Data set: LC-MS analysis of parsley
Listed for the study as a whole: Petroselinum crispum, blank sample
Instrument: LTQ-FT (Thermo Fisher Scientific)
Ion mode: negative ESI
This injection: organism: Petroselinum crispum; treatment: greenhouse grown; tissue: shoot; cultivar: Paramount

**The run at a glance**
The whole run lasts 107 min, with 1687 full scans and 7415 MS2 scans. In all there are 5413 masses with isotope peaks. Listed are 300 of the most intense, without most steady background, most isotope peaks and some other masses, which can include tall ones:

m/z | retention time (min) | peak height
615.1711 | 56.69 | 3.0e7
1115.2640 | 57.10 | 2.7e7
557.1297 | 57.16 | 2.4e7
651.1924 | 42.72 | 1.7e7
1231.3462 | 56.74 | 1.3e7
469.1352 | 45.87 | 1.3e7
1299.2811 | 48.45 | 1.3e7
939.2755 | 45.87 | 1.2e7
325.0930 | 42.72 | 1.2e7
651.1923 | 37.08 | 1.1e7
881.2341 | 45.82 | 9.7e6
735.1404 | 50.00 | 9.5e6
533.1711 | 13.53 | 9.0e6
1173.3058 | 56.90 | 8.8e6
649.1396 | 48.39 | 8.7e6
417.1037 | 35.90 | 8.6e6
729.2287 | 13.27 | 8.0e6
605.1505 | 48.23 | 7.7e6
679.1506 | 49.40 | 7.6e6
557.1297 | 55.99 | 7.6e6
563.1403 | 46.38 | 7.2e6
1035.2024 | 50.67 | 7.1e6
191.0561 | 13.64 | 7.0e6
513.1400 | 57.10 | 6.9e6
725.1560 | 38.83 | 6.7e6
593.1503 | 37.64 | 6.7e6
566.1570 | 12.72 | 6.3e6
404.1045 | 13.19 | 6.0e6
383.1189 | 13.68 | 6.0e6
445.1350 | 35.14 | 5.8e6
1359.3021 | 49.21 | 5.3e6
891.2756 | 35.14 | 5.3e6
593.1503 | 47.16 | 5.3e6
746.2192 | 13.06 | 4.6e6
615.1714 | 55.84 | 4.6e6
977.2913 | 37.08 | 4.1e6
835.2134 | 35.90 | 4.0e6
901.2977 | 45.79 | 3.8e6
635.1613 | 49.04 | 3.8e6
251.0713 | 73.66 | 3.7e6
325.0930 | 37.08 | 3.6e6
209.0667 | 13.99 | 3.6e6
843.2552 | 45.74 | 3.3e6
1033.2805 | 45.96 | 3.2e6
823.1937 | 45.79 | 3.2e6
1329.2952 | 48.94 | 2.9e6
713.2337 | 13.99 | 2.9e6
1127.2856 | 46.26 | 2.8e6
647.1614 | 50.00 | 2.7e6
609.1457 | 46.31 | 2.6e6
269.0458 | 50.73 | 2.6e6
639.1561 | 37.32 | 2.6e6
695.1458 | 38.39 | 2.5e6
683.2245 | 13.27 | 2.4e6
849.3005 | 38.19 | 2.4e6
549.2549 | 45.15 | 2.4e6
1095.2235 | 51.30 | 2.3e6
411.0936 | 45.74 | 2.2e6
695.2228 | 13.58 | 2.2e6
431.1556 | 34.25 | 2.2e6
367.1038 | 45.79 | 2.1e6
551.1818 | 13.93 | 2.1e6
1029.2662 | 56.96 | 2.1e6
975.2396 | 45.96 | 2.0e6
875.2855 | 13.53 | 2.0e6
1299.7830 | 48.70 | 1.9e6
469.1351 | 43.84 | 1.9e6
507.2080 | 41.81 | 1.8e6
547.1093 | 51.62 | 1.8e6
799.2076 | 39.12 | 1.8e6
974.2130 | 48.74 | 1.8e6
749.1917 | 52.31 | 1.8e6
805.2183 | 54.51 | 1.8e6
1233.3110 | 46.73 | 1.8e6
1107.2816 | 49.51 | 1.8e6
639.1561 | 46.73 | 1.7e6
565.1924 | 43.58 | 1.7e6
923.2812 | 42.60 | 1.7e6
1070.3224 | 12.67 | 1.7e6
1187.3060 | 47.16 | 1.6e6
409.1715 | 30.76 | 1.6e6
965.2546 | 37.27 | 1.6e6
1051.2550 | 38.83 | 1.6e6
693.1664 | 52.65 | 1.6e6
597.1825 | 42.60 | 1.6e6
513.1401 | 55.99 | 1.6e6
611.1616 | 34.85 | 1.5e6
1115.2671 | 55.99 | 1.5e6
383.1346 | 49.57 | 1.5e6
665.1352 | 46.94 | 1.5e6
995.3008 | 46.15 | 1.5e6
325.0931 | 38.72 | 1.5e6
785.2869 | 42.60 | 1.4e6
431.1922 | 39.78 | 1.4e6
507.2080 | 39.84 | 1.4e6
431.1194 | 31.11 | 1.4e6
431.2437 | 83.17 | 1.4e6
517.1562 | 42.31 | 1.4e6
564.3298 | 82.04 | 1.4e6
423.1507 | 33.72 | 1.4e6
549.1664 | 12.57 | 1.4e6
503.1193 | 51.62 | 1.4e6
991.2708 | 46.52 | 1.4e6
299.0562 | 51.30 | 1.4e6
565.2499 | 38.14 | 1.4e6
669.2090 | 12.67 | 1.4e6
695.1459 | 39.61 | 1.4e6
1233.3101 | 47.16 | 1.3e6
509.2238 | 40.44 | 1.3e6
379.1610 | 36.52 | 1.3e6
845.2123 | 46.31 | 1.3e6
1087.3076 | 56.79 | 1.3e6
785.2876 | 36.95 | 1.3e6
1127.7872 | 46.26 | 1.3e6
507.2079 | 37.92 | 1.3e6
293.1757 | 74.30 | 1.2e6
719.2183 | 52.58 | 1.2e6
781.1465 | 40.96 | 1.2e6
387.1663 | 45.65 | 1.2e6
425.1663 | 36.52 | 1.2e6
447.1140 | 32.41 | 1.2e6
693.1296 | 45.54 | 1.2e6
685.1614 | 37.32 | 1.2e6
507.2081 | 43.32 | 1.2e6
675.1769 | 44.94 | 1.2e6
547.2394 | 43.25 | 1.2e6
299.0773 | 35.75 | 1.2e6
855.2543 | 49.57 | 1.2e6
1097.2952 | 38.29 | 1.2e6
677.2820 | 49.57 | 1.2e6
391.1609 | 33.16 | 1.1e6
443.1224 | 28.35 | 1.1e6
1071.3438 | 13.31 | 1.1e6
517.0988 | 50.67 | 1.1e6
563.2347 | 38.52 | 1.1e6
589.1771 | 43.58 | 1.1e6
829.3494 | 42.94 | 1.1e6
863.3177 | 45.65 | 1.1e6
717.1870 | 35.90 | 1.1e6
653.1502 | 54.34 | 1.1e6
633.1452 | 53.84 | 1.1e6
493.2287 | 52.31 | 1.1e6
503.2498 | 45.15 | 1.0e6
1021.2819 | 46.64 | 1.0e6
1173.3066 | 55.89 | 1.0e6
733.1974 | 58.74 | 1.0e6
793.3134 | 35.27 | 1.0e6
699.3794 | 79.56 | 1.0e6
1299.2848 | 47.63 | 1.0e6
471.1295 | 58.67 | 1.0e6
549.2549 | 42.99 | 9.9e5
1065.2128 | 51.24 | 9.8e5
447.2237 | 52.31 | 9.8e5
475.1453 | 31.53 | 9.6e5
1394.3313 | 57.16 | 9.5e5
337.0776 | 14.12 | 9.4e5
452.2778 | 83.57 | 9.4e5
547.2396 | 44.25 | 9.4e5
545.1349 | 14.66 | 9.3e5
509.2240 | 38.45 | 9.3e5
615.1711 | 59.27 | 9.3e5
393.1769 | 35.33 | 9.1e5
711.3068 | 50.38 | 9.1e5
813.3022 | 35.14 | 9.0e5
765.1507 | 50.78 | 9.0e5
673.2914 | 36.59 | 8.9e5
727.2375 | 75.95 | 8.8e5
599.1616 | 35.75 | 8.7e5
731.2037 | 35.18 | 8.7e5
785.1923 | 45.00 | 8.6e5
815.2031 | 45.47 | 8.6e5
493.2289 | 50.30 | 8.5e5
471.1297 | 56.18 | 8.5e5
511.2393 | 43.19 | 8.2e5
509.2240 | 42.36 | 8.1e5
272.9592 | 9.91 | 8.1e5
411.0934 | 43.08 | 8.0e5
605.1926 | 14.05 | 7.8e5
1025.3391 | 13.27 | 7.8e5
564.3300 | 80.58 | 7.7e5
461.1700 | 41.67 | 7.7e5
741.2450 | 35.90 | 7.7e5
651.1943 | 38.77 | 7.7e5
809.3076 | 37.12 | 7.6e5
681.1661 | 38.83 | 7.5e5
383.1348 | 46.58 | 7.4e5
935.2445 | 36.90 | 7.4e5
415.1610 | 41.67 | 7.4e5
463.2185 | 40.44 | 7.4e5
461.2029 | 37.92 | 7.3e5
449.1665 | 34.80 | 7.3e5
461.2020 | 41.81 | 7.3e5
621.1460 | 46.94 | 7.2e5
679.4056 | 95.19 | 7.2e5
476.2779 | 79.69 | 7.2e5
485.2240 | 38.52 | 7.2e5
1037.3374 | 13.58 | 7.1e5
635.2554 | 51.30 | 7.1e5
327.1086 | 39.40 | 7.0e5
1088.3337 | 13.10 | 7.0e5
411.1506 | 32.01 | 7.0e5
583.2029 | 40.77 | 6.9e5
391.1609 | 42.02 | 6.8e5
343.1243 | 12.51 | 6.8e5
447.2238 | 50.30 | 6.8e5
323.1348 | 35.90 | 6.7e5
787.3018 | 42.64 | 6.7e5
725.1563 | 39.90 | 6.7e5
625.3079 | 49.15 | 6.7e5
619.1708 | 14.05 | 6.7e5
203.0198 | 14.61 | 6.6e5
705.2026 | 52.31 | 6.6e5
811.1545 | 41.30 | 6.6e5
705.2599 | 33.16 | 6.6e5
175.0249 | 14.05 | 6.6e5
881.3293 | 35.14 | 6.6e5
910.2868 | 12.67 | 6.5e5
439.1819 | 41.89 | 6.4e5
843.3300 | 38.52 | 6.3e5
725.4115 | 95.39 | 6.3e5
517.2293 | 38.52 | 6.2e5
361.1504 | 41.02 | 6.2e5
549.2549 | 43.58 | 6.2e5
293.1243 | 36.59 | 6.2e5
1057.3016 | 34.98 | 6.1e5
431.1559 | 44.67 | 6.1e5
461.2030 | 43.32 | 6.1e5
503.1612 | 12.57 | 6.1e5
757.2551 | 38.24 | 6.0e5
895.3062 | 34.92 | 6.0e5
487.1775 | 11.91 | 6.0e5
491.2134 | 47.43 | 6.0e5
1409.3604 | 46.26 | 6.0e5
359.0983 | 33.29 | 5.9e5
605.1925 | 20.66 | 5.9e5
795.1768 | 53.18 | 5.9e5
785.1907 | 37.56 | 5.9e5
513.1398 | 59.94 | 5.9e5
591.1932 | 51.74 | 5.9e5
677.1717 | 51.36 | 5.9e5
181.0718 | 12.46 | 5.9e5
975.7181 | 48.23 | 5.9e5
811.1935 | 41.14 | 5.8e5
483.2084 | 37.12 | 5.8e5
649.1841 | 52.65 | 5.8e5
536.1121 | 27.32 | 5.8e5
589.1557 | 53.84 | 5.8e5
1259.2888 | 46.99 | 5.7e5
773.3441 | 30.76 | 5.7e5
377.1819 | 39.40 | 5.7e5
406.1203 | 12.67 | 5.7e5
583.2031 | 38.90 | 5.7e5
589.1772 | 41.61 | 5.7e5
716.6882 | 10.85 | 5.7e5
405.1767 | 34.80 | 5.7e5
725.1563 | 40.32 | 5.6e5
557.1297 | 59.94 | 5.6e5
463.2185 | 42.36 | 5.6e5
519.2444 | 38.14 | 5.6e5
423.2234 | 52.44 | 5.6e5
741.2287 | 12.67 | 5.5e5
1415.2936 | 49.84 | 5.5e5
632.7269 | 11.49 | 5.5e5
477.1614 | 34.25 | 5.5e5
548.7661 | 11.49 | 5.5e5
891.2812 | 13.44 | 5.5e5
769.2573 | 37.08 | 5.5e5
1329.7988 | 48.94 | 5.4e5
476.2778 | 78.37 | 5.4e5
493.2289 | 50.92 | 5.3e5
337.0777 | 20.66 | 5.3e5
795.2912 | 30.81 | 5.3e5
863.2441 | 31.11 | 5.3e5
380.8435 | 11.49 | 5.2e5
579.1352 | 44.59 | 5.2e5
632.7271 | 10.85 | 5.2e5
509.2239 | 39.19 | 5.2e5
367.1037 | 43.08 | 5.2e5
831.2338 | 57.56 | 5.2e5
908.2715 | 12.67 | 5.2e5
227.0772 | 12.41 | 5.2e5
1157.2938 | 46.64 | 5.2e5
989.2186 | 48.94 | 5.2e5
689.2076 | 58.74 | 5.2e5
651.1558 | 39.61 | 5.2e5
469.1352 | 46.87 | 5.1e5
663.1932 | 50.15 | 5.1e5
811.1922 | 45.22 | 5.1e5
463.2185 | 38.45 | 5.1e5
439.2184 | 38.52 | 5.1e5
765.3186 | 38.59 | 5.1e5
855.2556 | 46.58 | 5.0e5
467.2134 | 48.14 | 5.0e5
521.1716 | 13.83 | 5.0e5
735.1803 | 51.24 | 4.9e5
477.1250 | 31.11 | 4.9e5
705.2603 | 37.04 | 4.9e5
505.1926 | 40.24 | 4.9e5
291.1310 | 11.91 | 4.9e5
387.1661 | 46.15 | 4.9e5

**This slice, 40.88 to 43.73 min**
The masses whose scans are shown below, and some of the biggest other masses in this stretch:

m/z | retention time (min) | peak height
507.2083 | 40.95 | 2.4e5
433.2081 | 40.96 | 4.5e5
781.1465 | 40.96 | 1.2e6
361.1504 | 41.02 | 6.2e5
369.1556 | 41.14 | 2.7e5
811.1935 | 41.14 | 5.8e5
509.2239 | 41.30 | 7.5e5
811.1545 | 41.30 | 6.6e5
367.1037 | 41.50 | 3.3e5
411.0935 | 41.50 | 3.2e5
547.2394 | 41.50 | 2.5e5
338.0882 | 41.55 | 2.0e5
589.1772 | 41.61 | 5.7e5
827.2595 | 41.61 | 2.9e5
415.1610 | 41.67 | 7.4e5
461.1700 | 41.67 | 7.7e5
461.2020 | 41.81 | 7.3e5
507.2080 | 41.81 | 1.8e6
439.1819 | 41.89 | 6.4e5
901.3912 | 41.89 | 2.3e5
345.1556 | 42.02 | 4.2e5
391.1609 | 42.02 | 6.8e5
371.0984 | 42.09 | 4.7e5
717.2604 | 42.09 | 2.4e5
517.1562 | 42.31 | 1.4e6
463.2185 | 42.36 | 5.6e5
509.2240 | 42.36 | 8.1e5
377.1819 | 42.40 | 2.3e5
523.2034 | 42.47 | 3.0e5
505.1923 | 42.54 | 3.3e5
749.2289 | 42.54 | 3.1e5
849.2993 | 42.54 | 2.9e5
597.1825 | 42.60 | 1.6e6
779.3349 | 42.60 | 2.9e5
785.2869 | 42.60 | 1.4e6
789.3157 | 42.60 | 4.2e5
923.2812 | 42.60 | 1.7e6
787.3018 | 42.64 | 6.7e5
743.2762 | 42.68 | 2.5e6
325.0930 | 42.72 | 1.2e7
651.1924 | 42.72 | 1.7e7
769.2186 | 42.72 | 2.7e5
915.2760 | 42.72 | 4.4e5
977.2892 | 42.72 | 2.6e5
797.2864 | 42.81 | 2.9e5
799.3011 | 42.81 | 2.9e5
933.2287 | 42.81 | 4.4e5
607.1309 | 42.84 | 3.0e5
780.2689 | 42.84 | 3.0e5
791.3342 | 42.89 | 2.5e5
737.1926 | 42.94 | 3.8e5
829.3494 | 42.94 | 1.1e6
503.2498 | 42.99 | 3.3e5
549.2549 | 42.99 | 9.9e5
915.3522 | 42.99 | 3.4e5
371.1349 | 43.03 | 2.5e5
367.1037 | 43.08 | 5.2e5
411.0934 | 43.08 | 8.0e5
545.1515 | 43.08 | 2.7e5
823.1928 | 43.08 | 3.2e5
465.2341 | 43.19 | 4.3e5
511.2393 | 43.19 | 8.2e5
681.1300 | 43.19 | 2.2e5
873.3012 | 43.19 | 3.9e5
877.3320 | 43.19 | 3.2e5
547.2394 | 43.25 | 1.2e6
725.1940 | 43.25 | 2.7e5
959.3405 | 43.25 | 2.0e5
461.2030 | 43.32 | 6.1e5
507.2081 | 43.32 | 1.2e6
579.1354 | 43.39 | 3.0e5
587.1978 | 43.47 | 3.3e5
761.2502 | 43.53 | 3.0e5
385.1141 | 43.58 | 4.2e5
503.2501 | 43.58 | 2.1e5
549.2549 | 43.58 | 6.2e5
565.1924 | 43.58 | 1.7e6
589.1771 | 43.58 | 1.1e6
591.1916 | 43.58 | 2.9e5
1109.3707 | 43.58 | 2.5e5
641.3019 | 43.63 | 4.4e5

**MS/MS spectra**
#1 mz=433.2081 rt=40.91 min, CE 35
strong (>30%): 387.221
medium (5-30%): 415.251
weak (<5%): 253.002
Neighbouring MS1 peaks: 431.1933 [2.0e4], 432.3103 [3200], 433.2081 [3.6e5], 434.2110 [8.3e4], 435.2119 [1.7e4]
The ion is C20H33O10-. A better scan would help confirm this. Much of the strong signal is not assigned to this ion.

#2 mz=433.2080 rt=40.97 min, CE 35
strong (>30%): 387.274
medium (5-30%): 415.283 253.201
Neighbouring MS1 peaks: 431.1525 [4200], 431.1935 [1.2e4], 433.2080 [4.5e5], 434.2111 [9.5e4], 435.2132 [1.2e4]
The ion is C20H33O10-. A better scan would help confirm this. Much of the strong signal is not assigned to this ion.

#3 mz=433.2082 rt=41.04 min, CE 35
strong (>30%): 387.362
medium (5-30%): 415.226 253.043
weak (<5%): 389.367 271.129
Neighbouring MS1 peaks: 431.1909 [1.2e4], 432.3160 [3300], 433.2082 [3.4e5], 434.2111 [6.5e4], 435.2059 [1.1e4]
The ion is C20H33O10-. A better scan would help confirm this. Much of the strong signal is not assigned to this ion.

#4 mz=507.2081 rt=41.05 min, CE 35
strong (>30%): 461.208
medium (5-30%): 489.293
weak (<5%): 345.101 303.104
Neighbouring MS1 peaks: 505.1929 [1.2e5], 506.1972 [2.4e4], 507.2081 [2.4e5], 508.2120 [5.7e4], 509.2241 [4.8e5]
Ion formula probably C22H35O13-. This ion alone may not settle the call.

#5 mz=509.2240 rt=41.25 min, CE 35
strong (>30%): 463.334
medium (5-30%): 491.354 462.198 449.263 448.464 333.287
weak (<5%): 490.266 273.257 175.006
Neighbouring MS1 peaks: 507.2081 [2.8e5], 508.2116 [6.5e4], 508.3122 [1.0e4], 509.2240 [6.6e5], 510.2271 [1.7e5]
Ion formula probably C22H37O13-. A better scan would help confirm this. Much of the strong signal is not assigned to this ion.

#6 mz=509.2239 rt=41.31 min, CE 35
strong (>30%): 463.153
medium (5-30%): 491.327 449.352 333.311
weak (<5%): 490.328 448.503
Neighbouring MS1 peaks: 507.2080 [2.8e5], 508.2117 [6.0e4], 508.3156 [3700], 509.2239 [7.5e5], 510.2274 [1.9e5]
Ion formula probably C22H37O13-. A better scan would help confirm this. Much of the strong signal is not assigned to this ion.

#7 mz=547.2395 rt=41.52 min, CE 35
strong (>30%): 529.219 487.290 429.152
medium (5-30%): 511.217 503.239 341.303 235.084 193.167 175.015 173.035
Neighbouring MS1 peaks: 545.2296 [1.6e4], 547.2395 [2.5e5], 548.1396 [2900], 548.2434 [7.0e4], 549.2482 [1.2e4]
Ion formula probably C25H39O13-. A better scan would help confirm this. Much of the strong signal is not assigned to this ion.

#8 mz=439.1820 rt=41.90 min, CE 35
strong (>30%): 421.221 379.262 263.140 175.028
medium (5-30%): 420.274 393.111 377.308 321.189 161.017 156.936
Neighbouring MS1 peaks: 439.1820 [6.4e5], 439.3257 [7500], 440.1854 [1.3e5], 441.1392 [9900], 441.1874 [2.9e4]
Ion formula probably C18H31O12-. Much of the strong signal is not assigned to this ion.

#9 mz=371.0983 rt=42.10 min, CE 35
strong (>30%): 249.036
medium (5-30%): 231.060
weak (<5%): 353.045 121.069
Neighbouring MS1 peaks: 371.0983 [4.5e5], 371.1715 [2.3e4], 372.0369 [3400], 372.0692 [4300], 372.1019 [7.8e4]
Candidate ion formulas, none certain: C20H20ClN2OS- 0.74. The first would be C20H21ClN2OS as [M-H]-. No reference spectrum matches.

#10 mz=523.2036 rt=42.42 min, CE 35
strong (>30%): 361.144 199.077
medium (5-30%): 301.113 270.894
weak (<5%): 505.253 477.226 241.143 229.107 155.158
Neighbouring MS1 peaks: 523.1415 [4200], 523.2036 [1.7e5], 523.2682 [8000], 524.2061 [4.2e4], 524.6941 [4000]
Ion formula probably C22H35O14-. Much of the strong signal is not assigned to this ion.

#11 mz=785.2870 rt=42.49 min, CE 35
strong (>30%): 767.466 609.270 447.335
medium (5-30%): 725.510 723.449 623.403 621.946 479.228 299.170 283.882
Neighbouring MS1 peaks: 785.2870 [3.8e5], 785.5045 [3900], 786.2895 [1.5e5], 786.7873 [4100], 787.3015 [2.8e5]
Ion formula probably C36H49O19-.

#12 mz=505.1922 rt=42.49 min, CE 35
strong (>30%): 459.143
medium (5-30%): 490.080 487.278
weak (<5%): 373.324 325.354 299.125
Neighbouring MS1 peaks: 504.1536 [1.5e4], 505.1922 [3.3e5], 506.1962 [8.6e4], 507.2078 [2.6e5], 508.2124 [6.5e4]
Ion formula probably C22H33O13-. A better scan would help confirm this. Much of the strong signal is not assigned to this ion.

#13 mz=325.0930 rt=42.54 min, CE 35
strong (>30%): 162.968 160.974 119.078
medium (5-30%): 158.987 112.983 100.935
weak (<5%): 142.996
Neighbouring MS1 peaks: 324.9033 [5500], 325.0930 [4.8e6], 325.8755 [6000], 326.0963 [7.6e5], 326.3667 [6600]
Ion formula probably C15H17O8-. This ion alone may not settle the call. Much of the strong signal is not assigned to this ion.

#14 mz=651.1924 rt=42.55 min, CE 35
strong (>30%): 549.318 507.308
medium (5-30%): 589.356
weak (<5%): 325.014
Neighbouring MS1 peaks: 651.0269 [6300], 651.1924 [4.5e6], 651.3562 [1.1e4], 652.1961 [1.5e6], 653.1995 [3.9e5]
Ion formula probably C30H35O16-. Much of the strong signal is not assigned to this ion.

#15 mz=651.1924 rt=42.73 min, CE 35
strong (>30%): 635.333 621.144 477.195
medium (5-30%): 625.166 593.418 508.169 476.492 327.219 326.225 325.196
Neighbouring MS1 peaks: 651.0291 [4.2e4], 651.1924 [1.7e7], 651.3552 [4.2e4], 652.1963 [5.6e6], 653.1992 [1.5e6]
Ion formula probably C30H35O16-.

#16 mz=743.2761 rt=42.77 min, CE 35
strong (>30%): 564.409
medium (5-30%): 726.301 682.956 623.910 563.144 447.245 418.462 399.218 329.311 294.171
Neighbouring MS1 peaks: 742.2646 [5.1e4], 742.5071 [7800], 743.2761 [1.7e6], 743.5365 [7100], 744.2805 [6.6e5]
Ion formula probably C34H47O18-. A better scan would help confirm this. Much of the strong signal is not assigned to this ion.

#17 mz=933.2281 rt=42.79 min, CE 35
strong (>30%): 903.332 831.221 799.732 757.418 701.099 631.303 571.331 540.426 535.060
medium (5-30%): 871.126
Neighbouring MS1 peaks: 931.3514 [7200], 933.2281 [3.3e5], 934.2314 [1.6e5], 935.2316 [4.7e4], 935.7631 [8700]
Ion formula probably C42H45O24-. A better scan would help confirm this. Much of the strong signal is not assigned to this ion.

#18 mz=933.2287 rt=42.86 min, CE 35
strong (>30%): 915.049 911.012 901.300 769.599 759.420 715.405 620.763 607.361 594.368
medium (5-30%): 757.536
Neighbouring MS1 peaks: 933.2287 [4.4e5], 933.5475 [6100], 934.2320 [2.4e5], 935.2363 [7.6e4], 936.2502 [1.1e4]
Ion formula probably C42H45O24-. A better scan would help confirm this. Much of the strong signal is not assigned to this ion.

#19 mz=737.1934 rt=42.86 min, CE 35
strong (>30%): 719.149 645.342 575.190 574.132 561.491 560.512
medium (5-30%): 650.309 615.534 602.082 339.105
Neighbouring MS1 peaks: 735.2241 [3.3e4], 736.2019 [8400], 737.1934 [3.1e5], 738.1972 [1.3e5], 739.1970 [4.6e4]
Ion formula probably C33H37O19-. Much of the strong signal is not assigned to this ion.

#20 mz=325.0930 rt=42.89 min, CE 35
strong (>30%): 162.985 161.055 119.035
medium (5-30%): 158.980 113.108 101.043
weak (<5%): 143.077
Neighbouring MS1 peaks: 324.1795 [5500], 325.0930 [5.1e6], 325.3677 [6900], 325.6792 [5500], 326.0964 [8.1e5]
No confident formula. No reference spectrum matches.

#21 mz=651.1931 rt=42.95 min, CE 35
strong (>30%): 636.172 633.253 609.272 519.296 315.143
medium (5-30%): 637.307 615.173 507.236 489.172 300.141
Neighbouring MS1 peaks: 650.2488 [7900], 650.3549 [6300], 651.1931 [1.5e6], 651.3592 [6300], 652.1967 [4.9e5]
Ion formula probably C30H35O16-.

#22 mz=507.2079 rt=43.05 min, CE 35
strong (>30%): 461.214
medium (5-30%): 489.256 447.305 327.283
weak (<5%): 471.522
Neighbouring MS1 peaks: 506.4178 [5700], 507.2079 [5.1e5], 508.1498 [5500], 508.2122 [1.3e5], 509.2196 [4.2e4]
Ion formula probably C22H35O13-. A better scan would help confirm this. Much of the strong signal is not assigned to this ion.

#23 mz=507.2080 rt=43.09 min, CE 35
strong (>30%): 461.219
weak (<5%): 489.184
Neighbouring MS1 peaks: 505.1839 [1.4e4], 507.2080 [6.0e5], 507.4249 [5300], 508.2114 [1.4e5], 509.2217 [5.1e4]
The ion is C22H35O13-. A better scan would help confirm this. Much of the strong signal is not assigned to this ion.

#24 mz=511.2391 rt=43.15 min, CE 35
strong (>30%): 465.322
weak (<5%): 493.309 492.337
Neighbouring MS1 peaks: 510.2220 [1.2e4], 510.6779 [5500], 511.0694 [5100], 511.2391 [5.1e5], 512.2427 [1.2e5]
Ion formula probably C22H39O13-. This ion alone may not settle the call. Much of the strong signal is not assigned to this ion.

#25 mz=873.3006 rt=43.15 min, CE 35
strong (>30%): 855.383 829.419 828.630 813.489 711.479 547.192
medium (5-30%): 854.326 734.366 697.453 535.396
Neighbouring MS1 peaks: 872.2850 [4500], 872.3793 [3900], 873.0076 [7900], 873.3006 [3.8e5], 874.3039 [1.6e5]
Ion formula probably C39H53O22-. A better scan would help confirm this. Much of the strong signal is not assigned to this ion.

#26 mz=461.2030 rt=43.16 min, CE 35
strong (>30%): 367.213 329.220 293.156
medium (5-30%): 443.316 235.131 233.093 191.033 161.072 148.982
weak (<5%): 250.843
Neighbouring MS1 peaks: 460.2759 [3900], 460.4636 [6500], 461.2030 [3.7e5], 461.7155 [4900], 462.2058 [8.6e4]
The ion is C21H33O11-. This ion alone may not settle the call. Much of the strong signal is not assigned to this ion.

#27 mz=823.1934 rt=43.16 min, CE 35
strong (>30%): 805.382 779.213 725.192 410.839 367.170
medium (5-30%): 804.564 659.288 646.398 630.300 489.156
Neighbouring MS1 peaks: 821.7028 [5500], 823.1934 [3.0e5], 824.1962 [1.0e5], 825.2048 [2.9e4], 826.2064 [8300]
Ion formula probably C36H39O22-. Much of the strong signal is not assigned to this ion.

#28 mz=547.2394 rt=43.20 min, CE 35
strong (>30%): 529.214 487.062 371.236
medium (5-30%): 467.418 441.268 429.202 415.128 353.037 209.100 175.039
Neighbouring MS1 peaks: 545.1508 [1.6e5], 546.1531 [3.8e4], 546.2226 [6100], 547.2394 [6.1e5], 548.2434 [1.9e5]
Ion formula probably C25H39O13-. A better scan would help confirm this. Much of the strong signal is not assigned to this ion.

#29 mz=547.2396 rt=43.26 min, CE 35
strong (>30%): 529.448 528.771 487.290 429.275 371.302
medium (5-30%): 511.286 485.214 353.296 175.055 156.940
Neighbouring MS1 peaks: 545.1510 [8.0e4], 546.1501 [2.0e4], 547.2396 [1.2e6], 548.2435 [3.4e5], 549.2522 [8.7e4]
Ion formula probably C25H39O13-. A better scan would help confirm this. Much of the strong signal is not assigned to this ion.

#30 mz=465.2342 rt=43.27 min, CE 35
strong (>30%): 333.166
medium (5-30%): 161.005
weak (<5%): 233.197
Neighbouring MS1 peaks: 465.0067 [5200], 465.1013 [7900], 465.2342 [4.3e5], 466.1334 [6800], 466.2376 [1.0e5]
Ion formula probably C21H37O11-. A better scan would help confirm this. Much of the strong signal is not assigned to this ion.

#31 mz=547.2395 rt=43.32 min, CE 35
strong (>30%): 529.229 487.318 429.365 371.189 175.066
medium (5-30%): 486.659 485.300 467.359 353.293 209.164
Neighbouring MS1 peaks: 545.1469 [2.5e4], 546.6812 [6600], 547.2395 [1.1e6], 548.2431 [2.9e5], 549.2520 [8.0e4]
Ion formula probably C25H39O13-. A better scan would help confirm this. Much of the strong signal is not assigned to this ion.

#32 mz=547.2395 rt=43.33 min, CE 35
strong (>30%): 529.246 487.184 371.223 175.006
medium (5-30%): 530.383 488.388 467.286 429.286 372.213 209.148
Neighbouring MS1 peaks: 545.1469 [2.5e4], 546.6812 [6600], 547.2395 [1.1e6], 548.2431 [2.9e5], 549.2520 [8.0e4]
Ion formula probably C25H39O13-. A better scan would help confirm this. Much of the strong signal is not assigned to this ion.

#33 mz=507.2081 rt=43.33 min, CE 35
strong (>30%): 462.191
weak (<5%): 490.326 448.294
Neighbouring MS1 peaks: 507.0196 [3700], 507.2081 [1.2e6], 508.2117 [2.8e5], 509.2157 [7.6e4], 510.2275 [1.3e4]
Ion formula probably C22H35O13-. A better scan would help confirm this. Much of the strong signal is not assigned to this ion.

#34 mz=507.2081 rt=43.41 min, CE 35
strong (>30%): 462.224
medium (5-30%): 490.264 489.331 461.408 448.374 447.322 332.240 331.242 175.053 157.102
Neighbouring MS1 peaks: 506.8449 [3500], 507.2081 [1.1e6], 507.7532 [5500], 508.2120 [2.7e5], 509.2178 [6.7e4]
Ion formula probably C22H35O13-. A better scan would help confirm this. Much of the strong signal is not assigned to this ion.

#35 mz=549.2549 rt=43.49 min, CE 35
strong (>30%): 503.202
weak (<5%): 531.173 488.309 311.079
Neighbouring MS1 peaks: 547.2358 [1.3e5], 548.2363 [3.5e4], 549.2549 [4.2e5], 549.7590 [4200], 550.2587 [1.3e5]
Candidate ion formulas, none certain: C33H36F3N2S- 0.48. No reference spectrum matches.

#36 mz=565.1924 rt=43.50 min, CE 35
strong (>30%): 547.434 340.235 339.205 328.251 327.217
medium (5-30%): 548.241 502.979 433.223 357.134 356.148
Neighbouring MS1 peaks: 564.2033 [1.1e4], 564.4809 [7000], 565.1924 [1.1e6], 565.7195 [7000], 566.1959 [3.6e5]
Ion formula probably C27H33O13-. Much of the strong signal is not assigned to this ion.

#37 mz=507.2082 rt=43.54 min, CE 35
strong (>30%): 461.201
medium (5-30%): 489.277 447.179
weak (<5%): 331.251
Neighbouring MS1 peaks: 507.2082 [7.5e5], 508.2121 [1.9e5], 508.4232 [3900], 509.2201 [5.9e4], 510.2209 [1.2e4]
Ion formula probably C22H35O13-. A better scan would help confirm this.
Fragment ions:
- 461.201 = C21H33O11- (loss of CH2O2)

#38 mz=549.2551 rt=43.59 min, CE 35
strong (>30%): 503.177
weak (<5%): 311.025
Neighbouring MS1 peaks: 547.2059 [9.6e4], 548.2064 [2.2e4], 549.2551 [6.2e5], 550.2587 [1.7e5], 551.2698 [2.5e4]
Ion formula probably C25H41O13-. Much of the strong signal is not assigned to this ion.

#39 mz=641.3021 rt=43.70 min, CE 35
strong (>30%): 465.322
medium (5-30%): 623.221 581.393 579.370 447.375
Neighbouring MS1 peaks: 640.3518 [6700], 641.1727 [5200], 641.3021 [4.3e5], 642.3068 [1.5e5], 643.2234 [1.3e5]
Candidate ion formulas, none certain: C28H49O16- 0.50. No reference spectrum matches.

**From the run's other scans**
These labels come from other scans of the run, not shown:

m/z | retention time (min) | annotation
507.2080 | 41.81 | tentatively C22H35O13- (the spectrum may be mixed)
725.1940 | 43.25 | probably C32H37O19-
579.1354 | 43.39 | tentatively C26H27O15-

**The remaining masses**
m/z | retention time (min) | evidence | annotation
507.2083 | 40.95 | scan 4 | tentatively C22H35O13-
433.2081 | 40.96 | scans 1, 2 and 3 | probably C20H33O10- (the spectrum may be mixed)
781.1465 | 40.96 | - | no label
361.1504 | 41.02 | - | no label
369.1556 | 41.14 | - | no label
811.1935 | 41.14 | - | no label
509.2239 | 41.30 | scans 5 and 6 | tentatively C22H37O13- (the spectrum may be mixed)
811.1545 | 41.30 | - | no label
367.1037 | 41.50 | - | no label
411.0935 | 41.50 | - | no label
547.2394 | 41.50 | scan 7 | tentatively C25H39O13- (the spectrum may be mixed)
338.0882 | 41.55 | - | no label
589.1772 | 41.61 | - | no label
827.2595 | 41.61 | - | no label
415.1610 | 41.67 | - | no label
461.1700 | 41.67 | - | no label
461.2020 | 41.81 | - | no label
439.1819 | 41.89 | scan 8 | tentatively C18H31O12- (the spectrum may be mixed)
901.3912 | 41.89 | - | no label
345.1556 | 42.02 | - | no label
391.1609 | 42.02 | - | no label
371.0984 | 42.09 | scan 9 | no label
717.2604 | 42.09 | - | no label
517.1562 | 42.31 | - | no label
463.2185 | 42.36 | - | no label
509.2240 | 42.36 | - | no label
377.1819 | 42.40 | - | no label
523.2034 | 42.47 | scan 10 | tentatively C22H35O14- (the spectrum may be mixed)
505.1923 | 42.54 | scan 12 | tentatively C22H33O13- (the spectrum may be mixed)
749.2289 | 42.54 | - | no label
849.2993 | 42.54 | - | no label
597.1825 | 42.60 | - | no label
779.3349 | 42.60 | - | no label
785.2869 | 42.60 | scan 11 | tentatively C36H49O19-
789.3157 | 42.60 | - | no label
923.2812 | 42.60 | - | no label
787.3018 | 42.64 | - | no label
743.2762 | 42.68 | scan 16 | tentatively C34H47O18- (the spectrum may be mixed)
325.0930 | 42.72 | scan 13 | tentatively C15H17O8- (the spectrum may be mixed)
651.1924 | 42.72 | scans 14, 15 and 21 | tentatively C30H35O16- (the spectrum may be mixed)
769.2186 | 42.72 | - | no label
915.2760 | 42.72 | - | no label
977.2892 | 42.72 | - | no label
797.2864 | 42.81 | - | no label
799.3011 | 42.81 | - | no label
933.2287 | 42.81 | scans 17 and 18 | tentatively C42H45O24- (the spectrum may be mixed)
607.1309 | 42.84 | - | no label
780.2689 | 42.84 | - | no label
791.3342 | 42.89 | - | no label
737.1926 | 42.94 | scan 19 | tentatively C33H37O19- (the spectrum may be mixed)
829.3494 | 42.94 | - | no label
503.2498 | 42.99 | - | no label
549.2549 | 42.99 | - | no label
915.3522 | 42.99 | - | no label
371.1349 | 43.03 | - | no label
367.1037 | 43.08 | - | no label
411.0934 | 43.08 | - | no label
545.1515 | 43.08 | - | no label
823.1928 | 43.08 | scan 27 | tentatively C36H39O22- (the spectrum may be mixed)
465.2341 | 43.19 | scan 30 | tentatively C21H37O11- (the spectrum may be mixed)
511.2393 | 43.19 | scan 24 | tentatively C22H39O13- (the spectrum may be mixed)
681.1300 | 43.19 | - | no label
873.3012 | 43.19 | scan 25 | tentatively C39H53O22- (the spectrum may be mixed)
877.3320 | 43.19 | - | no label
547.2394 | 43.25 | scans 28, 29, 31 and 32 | tentatively C25H39O13- (the spectrum may be mixed)
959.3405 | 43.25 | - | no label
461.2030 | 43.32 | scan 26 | probably C21H33O11- (the spectrum may be mixed)
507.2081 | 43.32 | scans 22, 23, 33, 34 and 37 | tentatively C22H35O13- (the spectrum may be mixed)
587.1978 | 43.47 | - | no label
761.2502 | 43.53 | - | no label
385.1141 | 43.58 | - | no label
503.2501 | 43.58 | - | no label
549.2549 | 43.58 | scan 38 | tentatively C25H41O13- (the spectrum may be mixed)
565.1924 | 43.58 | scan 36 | tentatively C27H33O13- (the spectrum may be mixed)
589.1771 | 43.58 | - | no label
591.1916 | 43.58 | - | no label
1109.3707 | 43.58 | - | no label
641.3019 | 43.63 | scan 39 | no label